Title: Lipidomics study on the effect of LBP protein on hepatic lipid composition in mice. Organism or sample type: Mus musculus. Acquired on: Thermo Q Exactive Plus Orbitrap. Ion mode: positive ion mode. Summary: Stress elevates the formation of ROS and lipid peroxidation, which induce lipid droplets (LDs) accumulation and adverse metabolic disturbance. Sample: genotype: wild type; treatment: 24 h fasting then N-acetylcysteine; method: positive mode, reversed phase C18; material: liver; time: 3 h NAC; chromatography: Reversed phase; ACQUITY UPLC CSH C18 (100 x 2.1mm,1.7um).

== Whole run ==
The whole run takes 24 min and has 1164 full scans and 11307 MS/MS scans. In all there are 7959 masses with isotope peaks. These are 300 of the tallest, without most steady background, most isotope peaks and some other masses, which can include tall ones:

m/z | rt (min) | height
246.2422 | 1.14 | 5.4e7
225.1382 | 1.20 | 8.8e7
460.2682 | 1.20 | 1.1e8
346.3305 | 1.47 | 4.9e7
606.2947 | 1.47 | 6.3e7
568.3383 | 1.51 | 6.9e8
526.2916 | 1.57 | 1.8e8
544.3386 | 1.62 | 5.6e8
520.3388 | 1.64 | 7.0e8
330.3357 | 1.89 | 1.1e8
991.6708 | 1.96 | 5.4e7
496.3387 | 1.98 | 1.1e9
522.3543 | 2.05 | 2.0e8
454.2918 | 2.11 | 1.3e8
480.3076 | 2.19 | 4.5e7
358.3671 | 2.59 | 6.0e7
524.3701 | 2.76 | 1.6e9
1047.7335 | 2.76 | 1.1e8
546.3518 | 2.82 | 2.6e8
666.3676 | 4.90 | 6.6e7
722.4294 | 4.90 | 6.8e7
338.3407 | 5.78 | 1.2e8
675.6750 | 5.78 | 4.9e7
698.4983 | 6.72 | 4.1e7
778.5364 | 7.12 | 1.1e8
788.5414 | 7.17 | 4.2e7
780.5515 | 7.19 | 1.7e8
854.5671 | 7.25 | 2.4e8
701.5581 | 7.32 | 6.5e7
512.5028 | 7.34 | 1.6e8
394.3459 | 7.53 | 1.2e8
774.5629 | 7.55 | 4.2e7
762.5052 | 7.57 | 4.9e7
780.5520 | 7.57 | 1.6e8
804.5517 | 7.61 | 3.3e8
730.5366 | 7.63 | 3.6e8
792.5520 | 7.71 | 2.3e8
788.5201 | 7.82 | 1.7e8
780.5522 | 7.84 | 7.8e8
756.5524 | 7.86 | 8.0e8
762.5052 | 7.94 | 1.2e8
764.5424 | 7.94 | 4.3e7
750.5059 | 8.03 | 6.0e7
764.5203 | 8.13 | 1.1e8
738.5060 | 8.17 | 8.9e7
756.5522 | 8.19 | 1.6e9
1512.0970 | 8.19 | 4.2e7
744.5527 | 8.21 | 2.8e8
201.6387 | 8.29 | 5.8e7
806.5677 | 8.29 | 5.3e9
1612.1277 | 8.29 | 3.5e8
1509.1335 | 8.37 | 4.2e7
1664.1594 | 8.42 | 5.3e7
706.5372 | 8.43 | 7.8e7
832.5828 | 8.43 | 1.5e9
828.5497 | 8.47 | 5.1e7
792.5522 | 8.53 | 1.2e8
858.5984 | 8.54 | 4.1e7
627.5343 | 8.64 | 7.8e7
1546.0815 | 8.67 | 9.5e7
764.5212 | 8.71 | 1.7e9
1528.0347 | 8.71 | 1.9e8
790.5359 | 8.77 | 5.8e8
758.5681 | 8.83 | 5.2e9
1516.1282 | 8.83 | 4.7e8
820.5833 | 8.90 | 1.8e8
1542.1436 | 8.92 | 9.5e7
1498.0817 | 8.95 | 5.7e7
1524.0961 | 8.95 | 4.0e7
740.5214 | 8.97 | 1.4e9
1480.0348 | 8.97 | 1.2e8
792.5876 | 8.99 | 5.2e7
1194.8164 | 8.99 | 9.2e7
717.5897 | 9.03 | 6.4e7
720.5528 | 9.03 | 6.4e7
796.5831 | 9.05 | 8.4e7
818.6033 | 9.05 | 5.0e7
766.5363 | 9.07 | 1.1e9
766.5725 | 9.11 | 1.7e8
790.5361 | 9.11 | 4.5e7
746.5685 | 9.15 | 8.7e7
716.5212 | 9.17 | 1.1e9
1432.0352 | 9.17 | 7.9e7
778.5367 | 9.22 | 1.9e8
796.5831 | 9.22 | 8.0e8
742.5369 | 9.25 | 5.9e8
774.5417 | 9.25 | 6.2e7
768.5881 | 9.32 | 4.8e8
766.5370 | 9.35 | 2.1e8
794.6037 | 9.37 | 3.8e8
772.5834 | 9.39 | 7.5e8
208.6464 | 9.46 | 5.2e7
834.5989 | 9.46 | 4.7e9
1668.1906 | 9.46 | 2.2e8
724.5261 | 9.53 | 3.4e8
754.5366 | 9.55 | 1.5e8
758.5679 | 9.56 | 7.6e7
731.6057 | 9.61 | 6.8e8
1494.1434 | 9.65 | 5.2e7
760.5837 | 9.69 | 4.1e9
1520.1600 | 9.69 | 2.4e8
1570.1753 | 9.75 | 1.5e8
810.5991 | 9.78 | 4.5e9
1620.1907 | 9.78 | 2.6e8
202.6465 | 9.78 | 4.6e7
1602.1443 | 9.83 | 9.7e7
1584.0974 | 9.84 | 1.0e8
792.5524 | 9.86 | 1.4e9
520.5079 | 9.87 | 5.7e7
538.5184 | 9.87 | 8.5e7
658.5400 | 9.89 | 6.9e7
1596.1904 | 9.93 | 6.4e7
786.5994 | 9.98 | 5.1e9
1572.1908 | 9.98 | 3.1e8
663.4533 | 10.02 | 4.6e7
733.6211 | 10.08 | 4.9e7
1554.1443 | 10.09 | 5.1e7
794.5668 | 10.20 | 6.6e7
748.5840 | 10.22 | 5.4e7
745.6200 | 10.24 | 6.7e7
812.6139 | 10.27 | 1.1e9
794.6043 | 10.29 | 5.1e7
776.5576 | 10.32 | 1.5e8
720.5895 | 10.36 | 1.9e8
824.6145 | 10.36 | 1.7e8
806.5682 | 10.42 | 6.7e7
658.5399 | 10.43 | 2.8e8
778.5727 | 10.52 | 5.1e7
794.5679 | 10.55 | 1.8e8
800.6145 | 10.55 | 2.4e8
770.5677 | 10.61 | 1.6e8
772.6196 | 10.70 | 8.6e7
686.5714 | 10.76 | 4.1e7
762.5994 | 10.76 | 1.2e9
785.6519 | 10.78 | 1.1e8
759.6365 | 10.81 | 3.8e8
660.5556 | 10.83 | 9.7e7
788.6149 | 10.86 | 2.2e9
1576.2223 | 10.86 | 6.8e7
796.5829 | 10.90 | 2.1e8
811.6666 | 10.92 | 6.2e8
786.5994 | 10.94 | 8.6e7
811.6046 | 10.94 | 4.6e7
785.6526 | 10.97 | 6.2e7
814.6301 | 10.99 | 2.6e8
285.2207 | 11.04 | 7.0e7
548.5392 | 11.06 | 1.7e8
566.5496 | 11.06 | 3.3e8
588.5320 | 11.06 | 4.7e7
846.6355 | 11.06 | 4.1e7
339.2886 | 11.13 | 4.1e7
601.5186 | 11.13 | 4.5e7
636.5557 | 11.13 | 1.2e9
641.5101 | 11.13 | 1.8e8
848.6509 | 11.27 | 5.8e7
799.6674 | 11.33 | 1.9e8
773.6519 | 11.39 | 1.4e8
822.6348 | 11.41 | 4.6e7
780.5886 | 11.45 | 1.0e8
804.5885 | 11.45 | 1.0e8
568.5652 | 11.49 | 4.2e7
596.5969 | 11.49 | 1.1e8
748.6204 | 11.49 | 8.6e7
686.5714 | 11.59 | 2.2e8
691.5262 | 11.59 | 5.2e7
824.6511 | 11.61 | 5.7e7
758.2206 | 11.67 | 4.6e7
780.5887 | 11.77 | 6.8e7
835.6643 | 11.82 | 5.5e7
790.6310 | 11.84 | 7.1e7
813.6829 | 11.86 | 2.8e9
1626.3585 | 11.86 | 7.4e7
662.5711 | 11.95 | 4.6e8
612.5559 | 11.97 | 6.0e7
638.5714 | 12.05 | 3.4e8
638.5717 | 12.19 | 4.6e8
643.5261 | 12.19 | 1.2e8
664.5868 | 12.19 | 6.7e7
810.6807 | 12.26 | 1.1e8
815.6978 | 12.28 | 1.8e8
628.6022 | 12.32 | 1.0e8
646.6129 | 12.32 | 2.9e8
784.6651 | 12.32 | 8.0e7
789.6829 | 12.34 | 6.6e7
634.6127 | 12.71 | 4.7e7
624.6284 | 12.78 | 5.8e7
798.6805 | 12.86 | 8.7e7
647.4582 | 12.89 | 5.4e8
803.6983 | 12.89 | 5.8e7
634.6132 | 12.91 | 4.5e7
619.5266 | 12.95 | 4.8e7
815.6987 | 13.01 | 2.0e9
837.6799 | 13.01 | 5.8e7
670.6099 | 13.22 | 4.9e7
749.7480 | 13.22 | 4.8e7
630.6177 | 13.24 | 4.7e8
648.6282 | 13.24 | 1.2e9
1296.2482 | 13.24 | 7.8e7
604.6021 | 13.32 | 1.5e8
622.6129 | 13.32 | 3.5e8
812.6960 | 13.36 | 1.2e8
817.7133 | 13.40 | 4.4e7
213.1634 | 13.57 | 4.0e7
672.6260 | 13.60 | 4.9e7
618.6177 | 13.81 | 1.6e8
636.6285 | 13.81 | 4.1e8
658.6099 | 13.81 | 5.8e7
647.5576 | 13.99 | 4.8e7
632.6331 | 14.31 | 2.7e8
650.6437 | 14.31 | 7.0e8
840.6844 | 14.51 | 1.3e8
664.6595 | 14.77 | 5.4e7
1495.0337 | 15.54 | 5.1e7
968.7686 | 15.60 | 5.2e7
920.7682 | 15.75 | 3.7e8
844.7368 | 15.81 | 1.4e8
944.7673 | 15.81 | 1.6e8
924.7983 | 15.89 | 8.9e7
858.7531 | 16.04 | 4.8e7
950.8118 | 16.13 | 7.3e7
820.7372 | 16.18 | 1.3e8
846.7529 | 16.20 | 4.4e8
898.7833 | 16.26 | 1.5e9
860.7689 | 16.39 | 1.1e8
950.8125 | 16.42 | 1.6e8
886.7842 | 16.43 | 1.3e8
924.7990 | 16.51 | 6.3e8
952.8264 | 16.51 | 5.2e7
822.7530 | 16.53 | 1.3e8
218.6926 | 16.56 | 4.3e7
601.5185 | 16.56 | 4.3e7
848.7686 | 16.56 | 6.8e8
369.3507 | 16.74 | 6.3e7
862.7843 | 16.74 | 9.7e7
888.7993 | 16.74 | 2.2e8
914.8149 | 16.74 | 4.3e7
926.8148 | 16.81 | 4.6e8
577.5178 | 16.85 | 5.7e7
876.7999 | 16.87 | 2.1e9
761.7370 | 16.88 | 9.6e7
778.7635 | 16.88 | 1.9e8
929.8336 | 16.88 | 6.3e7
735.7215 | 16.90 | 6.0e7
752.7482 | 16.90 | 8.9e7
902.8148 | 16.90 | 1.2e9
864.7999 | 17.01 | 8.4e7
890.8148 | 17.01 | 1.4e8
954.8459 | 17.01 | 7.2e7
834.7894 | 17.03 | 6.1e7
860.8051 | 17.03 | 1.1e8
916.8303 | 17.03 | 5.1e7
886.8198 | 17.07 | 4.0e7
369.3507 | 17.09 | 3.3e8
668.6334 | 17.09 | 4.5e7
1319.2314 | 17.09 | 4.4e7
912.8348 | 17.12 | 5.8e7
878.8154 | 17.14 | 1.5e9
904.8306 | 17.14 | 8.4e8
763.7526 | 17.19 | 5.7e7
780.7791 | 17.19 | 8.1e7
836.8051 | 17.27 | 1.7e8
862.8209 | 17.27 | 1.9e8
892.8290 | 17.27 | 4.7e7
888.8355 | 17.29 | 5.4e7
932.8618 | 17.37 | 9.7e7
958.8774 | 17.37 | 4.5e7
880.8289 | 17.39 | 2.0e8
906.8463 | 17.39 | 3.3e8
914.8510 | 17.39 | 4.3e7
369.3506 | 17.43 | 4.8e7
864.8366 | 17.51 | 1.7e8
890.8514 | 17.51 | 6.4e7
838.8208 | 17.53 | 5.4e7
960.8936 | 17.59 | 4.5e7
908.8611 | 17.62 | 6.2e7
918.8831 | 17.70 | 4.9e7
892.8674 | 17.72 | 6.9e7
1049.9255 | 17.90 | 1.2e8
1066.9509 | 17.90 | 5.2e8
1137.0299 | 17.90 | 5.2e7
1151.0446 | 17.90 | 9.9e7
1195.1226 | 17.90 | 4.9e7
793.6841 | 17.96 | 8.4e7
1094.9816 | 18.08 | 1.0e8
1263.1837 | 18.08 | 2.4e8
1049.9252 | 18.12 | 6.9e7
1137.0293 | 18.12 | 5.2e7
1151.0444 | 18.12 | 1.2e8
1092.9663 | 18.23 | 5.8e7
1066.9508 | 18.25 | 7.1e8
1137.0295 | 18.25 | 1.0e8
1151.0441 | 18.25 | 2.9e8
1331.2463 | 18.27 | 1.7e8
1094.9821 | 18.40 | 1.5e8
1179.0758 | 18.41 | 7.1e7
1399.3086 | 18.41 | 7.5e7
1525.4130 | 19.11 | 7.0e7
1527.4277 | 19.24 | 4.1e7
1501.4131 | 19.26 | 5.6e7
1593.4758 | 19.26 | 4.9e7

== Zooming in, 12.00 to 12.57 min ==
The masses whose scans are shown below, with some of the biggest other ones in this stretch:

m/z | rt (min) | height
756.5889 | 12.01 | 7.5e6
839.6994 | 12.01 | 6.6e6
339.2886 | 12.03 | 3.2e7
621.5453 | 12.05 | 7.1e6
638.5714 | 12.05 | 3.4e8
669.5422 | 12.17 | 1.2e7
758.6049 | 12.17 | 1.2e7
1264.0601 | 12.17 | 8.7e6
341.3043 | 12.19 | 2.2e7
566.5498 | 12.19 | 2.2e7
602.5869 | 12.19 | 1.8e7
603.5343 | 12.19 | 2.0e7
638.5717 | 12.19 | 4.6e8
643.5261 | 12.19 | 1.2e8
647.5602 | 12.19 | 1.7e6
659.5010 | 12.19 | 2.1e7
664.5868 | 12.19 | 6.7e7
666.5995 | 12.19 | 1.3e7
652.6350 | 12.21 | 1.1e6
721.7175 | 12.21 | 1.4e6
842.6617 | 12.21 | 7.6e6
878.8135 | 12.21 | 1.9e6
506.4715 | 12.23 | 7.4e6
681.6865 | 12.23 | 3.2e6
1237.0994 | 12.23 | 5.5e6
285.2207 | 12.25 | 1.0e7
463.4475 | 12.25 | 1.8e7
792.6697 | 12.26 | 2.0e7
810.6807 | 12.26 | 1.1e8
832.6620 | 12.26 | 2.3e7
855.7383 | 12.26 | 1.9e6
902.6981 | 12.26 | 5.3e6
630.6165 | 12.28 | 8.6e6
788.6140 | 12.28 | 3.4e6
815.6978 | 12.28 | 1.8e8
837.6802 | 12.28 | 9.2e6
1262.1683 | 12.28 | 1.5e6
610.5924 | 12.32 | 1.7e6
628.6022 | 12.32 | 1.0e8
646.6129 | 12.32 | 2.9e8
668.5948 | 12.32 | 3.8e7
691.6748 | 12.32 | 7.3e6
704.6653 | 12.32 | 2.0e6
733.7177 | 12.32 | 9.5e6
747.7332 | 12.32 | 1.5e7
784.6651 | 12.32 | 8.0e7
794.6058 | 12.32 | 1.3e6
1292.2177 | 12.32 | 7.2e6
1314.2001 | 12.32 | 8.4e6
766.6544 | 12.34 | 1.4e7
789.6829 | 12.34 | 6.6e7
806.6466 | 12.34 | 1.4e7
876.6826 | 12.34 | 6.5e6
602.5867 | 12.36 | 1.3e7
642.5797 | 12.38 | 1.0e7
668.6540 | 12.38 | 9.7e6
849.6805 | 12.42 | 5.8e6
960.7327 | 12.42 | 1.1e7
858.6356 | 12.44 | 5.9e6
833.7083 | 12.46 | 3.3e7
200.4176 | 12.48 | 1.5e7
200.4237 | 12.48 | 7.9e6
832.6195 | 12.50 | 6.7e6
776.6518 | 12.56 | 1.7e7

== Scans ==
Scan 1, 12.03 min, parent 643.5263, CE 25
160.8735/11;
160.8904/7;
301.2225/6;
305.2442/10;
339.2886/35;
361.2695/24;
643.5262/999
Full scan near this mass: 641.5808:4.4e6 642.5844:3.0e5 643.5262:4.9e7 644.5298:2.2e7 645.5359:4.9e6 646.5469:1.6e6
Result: Likely formula C39H72O5 ([M+Na]+, ion C39H72NaO5+).

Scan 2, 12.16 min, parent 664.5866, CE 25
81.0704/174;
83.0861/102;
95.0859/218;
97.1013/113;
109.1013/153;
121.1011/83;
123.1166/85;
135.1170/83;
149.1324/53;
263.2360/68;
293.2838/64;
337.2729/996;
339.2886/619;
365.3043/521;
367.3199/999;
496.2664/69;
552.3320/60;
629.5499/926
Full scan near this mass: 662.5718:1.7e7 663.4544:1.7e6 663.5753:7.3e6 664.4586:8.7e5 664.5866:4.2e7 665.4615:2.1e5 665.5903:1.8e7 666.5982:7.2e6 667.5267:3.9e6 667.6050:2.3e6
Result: Peaks explained: 629.5499 C41H73O4+, 367.3199 C23H43O3+, 339.2886 C21H39O3+, 337.2729 C21H37O3+. Level 3: DG 38:3 | C41H74O5 | [M+NH4]+. Only the total of carbons and double bonds is known.

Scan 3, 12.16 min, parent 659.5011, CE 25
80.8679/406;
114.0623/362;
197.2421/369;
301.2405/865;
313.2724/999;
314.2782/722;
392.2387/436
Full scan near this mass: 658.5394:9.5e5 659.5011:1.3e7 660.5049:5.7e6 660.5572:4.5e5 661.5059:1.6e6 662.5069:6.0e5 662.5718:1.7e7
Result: Elutes with scan 1, and together they fit one molecule, C39H72O5, as [M+Na]+ there and [M+K]+ here. Without that clue: Ion formula probably C37H72O7P+. A better scan would help confirm this. Some main peaks are unassigned, so the spectrum may be mixed.

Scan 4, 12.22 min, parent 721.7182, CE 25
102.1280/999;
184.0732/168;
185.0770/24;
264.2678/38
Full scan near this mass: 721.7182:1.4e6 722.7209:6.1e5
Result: Ranked ion formulas (unconfirmed): C46H93N2O3+, score 0.12. By mass alone: 102.1280 C6H16N+.

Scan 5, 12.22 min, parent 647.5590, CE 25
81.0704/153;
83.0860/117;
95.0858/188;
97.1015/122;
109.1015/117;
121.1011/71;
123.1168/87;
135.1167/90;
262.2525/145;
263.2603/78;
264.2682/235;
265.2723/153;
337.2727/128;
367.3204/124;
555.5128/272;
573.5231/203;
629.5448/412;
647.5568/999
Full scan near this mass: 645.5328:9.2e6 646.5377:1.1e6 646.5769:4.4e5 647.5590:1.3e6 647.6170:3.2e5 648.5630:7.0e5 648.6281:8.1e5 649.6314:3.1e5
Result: Appears at about the same time as scan 2, and the two masses fit one molecule, C41H74O5, as [M+NH4]+ there and [M+H]+ here. Without that clue: By mass alone: 109.1015 C8H13+, 97.1015 C7H13+, 95.0858 C7H11+, 83.0860 C6H11+, 81.0704 C6H9+.

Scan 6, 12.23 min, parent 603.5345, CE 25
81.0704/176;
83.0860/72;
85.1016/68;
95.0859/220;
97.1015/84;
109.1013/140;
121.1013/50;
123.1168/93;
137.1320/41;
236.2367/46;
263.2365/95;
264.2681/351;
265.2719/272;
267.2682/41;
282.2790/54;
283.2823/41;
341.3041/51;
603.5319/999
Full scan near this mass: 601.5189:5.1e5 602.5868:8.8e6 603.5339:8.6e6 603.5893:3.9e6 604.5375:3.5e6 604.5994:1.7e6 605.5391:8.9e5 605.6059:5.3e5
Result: By mass alone: 123.1168 C9H15+, 109.1013 C8H13+, 97.1015 C7H13+, 95.0859 C7H11+, 81.0704 C6H9+.

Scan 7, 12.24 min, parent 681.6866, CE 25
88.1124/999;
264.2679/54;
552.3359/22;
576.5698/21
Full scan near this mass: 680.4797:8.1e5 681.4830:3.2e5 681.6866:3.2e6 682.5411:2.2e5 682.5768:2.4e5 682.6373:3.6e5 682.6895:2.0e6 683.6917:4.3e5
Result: Ranked ion formulas (unconfirmed): C43H89N2O3+, score 0.77. Top candidate: [M+H]+ of C43H88N2O3. If C43H89N2O3+: assigned ions: 264.2679 C18H34N+, 88.1124 C5H14N+.

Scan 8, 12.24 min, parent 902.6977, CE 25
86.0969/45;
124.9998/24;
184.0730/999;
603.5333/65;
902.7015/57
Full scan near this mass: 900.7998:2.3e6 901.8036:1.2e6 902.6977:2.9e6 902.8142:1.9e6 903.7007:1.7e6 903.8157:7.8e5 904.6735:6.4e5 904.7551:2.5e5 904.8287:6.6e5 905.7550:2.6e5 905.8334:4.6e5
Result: Fragments: 603.5333 C39H71O4+, 184.0730 C5H15NO4P+. Probably PC O-46:7, C54H96NO7P, as [M+H]+. Confidence 0.82.

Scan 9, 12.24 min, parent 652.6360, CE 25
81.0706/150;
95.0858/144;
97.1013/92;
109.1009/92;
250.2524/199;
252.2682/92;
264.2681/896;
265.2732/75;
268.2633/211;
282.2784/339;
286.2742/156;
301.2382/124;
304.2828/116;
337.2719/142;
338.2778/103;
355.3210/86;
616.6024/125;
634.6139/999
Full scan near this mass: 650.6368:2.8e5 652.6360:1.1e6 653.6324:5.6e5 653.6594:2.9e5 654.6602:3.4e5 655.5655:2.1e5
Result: By mass alone: 109.1009 C8H13+, 97.1013 C7H13+, 95.0858 C7H11+, 81.0706 C6H9+.

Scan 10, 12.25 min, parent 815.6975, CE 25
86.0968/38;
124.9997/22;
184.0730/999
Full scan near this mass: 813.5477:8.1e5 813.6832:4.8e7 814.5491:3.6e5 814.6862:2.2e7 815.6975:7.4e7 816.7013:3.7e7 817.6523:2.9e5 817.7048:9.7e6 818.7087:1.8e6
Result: Likely formula C47H95N2O6P ([M+H]+, ion C47H96N2O6P+). Confidence 0.95.

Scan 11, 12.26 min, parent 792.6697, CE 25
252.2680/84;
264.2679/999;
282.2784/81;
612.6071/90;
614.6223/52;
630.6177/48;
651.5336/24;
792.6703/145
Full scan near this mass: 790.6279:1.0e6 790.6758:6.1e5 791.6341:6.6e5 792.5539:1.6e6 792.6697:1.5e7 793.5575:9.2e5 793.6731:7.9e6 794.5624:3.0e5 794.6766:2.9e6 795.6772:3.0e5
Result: Assigned ions: 612.6071 C42H78NO+, 264.2679 C18H34N+. A weak lead: HexCer 42:2;O2, C48H91NO8, [M+H-H2O]+. Confidence 0.58.

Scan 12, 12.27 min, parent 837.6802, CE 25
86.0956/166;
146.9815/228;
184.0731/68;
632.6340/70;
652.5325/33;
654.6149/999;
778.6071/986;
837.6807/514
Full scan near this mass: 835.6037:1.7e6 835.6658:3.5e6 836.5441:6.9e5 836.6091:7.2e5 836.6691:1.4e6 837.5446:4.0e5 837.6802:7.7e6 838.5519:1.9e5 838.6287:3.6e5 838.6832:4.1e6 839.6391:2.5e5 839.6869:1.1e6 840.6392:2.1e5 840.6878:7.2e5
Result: Comes out with scan 10, and together they fit one molecule, C47H95N2O6P, as [M+H]+ there and [M+Na]+ here. Assigned product ions: 778.6071 C44H86NNaO6P+, 654.6149 C42H81NNaO2+, 146.9815 C2H5NaO4P+, 86.0956 C5H12N+. Probably SM 42:1;O2, C47H95N2O6P, as [M+Na]+. Confidence 0.84.

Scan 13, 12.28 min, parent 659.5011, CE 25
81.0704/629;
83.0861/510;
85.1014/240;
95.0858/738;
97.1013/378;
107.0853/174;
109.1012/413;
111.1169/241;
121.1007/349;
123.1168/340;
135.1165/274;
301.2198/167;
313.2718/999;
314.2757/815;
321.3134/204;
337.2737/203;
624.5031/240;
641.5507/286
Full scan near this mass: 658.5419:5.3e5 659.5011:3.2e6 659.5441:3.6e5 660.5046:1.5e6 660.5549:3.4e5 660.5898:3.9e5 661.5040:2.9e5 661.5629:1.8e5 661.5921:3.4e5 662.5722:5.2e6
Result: This mass peaks at the same time as that of scan 1, and the two masses fit one molecule, C39H72O5, as [M+Na]+ there and [M+K]+ here. So this ion is probably C39H72KO5+.

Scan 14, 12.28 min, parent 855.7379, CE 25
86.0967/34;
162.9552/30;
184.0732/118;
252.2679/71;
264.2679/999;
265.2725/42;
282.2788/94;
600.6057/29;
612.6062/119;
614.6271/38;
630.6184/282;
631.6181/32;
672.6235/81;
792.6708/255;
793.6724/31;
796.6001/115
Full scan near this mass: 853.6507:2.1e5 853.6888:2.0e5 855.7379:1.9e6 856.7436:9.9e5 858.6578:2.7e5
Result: Fragment formulas: 630.6184 C42H80NO2+, 264.2679 C18H34N+. Likely formula C50H95NO8 ([M+NH4]+, ion C50H99N2O8+). Confidence 0.91.

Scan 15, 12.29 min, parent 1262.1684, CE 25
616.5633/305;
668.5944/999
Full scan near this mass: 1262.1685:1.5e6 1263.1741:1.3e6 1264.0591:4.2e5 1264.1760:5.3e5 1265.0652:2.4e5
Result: Ion formula C80H154N2NaO6+; adduct and structure open. Another ion of the same compound would help confirm this. Some main peaks are unassigned, so the spectrum may be mixed.

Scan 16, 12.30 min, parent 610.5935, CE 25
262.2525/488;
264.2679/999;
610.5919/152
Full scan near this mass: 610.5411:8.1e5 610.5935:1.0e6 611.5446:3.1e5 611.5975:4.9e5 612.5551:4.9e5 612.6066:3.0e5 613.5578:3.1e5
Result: Peaks explained: 264.2679 C18H34N+, 262.2525 C18H32N+. Ion formula probably C42H76NO+. Confidence 0.60.

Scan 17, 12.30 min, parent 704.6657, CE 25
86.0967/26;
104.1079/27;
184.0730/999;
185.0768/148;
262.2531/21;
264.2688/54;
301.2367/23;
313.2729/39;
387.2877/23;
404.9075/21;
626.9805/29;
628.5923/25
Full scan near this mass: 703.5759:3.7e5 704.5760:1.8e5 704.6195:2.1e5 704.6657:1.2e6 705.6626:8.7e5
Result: Ranked ion formulas (unconfirmed): C47H87NNaO+, score 0.47.

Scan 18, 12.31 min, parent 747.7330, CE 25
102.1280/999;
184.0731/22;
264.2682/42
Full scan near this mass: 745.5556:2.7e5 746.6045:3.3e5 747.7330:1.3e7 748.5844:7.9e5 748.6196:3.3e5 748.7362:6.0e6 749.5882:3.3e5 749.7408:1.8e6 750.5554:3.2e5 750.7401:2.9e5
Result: Ranked ion formulas (unconfirmed): C48H95N2O3+, score 0.70. Top candidate: [M+H]+ of C48H94N2O3. If C48H95N2O3+: assigned ions: 264.2682 C18H34N+, 102.1280 C6H16N+.

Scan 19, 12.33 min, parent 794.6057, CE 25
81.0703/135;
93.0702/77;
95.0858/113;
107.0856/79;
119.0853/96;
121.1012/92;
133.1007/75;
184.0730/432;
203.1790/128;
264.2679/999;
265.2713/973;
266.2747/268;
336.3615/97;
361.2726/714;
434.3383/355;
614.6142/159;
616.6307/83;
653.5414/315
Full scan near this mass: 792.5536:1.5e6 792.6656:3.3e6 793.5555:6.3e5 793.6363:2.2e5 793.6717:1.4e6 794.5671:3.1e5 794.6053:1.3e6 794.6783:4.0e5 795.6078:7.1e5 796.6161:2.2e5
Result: By mass alone: 121.1012 C9H13+, 119.0853 C9H11+, 107.0856 C8H11+, 95.0858 C7H11+, 81.0703 C6H9+.

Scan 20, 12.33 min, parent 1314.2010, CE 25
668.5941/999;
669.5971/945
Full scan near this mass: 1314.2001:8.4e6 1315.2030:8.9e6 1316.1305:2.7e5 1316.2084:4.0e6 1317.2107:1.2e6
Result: Ion formula probably C84H158N2NaO6+. Another ion of the same compound would help confirm this. Some main peaks are unassigned, so the spectrum may be mixed.

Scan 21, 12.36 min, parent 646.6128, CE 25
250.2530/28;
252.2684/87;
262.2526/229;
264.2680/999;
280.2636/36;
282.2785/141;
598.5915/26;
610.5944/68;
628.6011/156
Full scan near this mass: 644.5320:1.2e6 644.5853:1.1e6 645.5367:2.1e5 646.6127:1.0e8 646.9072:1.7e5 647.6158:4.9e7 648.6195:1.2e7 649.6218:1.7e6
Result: Fragment formulas: 628.6011 C42H78NO2+, 282.2785 C18H36NO+, 264.2680 C18H34N+, 262.2526 C18H32N+. [M+H]+ of Cer 18:1;O2/24:2, C42H79NO3 (rule-based lipid annotation). Double-bond positions are not determined.

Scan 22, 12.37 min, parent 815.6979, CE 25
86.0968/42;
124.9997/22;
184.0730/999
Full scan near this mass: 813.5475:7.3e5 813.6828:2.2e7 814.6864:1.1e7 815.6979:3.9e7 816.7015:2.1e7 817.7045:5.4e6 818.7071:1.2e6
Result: Appears at about the same time as scan 12, and the two masses fit one molecule, C47H95N2O6P, as [M+Na]+ there and [M+H]+ here. Peaks explained: 184.0730 C5H15NO4P+, 86.0968 C5H12N+. Lipid SM 42:1;O2 (C47H95N2O6P, [M+H]+); chains and positions are not fixed. Confidence 0.92.

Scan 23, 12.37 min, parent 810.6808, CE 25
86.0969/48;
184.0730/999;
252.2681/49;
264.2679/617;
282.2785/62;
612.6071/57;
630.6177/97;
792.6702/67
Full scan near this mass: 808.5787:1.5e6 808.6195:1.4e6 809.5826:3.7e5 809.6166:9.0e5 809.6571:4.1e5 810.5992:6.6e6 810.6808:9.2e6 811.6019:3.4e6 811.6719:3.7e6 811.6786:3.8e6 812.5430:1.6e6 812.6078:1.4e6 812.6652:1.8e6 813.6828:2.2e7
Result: Elutes with scan 11, and the two masses fit one molecule, C48H91NO8, as [M+H-H2O]+ there and [M+H]+ here. Fragments: 792.6702 C48H90NO7+, 630.6177 C42H80NO2+, 264.2679 C18H34N+. The fragments point to hexosylceramide: HexCer 18:1;O2/24:1, C48H91NO8, [M+H]+. Double-bond positions are not determined.

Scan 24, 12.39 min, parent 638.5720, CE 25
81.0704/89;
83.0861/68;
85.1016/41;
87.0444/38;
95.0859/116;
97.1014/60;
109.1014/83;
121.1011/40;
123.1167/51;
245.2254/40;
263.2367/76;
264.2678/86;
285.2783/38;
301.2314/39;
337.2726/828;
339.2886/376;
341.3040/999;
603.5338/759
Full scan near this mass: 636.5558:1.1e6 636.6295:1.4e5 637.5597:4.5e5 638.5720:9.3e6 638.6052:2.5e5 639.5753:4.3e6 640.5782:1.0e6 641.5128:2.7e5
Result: This mass peaks at the same time as that of scan 1, and the two masses fit one molecule, C39H72O5, as [M+Na]+ there and [M+NH4]+ here. DG 36:2, C39H72O5, [M+NH4]+; diacylglycerol by its class-specific fragments.

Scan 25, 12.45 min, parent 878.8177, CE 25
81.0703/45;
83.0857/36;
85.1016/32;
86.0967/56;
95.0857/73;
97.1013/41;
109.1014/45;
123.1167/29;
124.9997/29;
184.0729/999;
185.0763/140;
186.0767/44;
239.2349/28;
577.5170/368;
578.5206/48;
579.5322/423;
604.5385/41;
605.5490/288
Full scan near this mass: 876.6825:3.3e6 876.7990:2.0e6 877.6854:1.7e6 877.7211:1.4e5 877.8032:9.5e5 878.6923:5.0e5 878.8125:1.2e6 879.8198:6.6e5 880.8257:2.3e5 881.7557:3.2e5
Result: Fragments: 605.5490 C39H73O4+, 109.1014 C8H13+, 95.0857 C7H11+. Level 3: TG 52:1 | C55H104O6 | [M+NH4]+.

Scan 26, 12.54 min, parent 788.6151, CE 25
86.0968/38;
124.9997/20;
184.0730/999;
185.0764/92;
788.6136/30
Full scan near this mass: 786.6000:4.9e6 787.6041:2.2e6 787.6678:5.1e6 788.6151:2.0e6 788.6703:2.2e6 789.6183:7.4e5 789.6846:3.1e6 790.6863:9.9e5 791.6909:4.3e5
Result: Lipid PC 36:1 (C44H86NO8P, [M+H]+); chains and positions are not fixed. Confidence 0.95.

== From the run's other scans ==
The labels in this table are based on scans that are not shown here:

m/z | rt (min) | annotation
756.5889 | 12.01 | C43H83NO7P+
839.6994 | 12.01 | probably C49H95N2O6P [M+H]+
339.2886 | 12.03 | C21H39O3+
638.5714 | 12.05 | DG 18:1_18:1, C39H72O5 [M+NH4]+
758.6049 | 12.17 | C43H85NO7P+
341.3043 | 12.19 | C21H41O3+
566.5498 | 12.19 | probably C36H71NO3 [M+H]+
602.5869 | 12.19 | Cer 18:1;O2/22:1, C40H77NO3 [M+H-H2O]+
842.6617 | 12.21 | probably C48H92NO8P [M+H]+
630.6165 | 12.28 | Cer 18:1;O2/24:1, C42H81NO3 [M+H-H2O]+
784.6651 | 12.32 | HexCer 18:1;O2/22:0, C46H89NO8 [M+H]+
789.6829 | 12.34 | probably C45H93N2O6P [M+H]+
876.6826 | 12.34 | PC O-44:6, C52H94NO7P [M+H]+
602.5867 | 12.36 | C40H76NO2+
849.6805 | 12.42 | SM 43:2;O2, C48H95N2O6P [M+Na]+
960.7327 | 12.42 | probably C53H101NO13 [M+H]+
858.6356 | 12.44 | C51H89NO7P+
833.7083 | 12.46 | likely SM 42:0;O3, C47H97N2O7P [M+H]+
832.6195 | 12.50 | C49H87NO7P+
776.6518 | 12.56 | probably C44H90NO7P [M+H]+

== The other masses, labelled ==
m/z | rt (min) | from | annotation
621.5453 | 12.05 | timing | probably [M+H]+ of the molecule that gives 638.5714 (DG 18:1_18:1)
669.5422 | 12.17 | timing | probably [M+Na]+ of the molecule that gives 664.5868 (DG 38:3)
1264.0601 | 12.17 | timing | probably [2M+Na]+ of the molecule that gives 638.5717 (DG 36:2)
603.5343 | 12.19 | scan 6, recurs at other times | unlabelled (perhaps background, or a peak's tail)
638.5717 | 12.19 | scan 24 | DG 36:2, C39H72O5 [M+NH4]+
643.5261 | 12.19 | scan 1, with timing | probably [M+Na]+ of the molecule that gives 638.5717 (DG 36:2)
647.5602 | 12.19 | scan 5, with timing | probably [M+H]+ of the molecule that gives 664.5868 (DG 38:3)
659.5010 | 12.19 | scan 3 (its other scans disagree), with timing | tentatively C37H72O7P+ (the spectrum may be mixed), though it may just be [M+K]+ of the molecule that gives 638.5717 (DG 36:2)
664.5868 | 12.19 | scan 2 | DG 38:3, C41H74O5 [M+NH4]+
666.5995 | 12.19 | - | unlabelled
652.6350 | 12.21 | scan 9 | unlabelled
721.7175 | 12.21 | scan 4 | unlabelled
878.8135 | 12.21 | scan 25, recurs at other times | TG 52:1, C55H104O6 [M+NH4]+ (perhaps background, or a peak's tail)
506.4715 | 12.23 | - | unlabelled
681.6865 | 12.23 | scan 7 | unlabelled
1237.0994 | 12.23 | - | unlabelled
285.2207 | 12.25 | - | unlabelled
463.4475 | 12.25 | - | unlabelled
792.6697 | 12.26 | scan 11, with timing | probably [M+H-H2O]+ of the molecule that gives 810.6807 (HexCer 18:1;O2/24:1)
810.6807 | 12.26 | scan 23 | HexCer 18:1;O2/24:1, C48H91NO8 [M+H]+
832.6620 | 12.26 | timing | probably [M+Na]+ of the molecule that gives 810.6807 (HexCer 18:1;O2/24:1)
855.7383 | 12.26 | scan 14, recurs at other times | probably C50H95NO8 [M+NH4]+ (perhaps background, or a peak's tail)
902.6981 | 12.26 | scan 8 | likely PC O-46:7, C54H96NO7P [M+H]+
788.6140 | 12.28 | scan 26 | PC 36:1, C44H86NO8P [M+H]+
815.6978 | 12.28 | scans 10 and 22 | SM 42:1;O2, C47H95N2O6P [M+H]+
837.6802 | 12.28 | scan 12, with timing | probably [M+Na]+ of the molecule that gives 815.6978 (SM 42:1;O2)
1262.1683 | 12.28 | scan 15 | probably C80H154N2NaO6+ (the spectrum may be mixed)
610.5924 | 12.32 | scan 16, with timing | probably [M+H-2H2O]+ of the molecule that gives 646.6129 (Cer 18:1;O2/24:2)
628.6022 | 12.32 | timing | probably [M+H-H2O]+ of the molecule that gives 646.6129 (Cer 18:1;O2/24:2)
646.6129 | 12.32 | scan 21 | Cer 18:1;O2/24:2, C42H79NO3 [M+H]+
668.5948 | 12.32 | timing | probably [M+Na]+ of the molecule that gives 646.6129 (Cer 18:1;O2/24:2)
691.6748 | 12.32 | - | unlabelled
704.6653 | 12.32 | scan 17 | unlabelled
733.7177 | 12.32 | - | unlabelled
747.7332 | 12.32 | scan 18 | unlabelled
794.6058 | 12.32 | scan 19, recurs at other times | unlabelled (perhaps background, or a peak's tail)
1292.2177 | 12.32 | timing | probably [2M+H]+ of the molecule that gives 646.6129 (Cer 18:1;O2/24:2)
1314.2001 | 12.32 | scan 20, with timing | probably [2M+Na]+ of the molecule that gives 646.6129 (Cer 18:1;O2/24:2)
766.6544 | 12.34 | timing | probably [M+H-H2O]+ of the molecule that gives 784.6651 (HexCer 18:1;O2/22:0)
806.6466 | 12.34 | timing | probably [M+Na]+ of the molecule that gives 784.6651 (HexCer 18:1;O2/22:0)
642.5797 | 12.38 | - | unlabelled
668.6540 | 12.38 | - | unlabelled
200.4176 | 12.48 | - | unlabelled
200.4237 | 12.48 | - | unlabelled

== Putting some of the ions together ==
- At 12.05 min, 2 masses probably come from one molecule, DG 18:1_18:1 (C39H72O5): 638.5714 [M+NH4]+ and 621.5453 [M+H]+.
- At 12.19 min, 3 masses probably come from one molecule, DG 36:2 (C39H72O5): 638.5717 [M+NH4]+, 643.5261 [M+Na]+ and 1264.0601 [2M+Na]+.
- At 12.19 min, 3 masses probably come from one molecule, DG 38:3 (C41H74O5): 664.5868 [M+NH4]+, 647.5602 [M+H]+ and 669.5422 [M+Na]+.
- At 12.26 min, 3 masses probably come from one molecule, HexCer 18:1;O2/24:1 (C48H91NO8): 810.6807 [M+H]+, 832.6620 [M+Na]+ and 792.6697 [M+H-H2O]+.
- At 12.28 min, 2 masses probably come from one molecule, SM 42:1;O2 (C47H95N2O6P): 815.6978 [M+H]+ and 837.6802 [M+Na]+.
- At 12.32 min, 6 masses probably come from one molecule, Cer 18:1;O2/24:2 (C42H79NO3): 646.6129 [M+H]+, 668.5948 [M+Na]+, 628.6022 [M+H-H2O]+, 610.5924 [M+H-2H2O]+, 1292.2177 [2M+H]+ and 1314.2001 [2M+Na]+.
- At 12.32 min, 3 masses probably come from one molecule, HexCer 18:1;O2/22:0 (C46H89NO8): 784.6651 [M+H]+, 806.6466 [M+Na]+ and 766.6544 [M+H-H2O]+.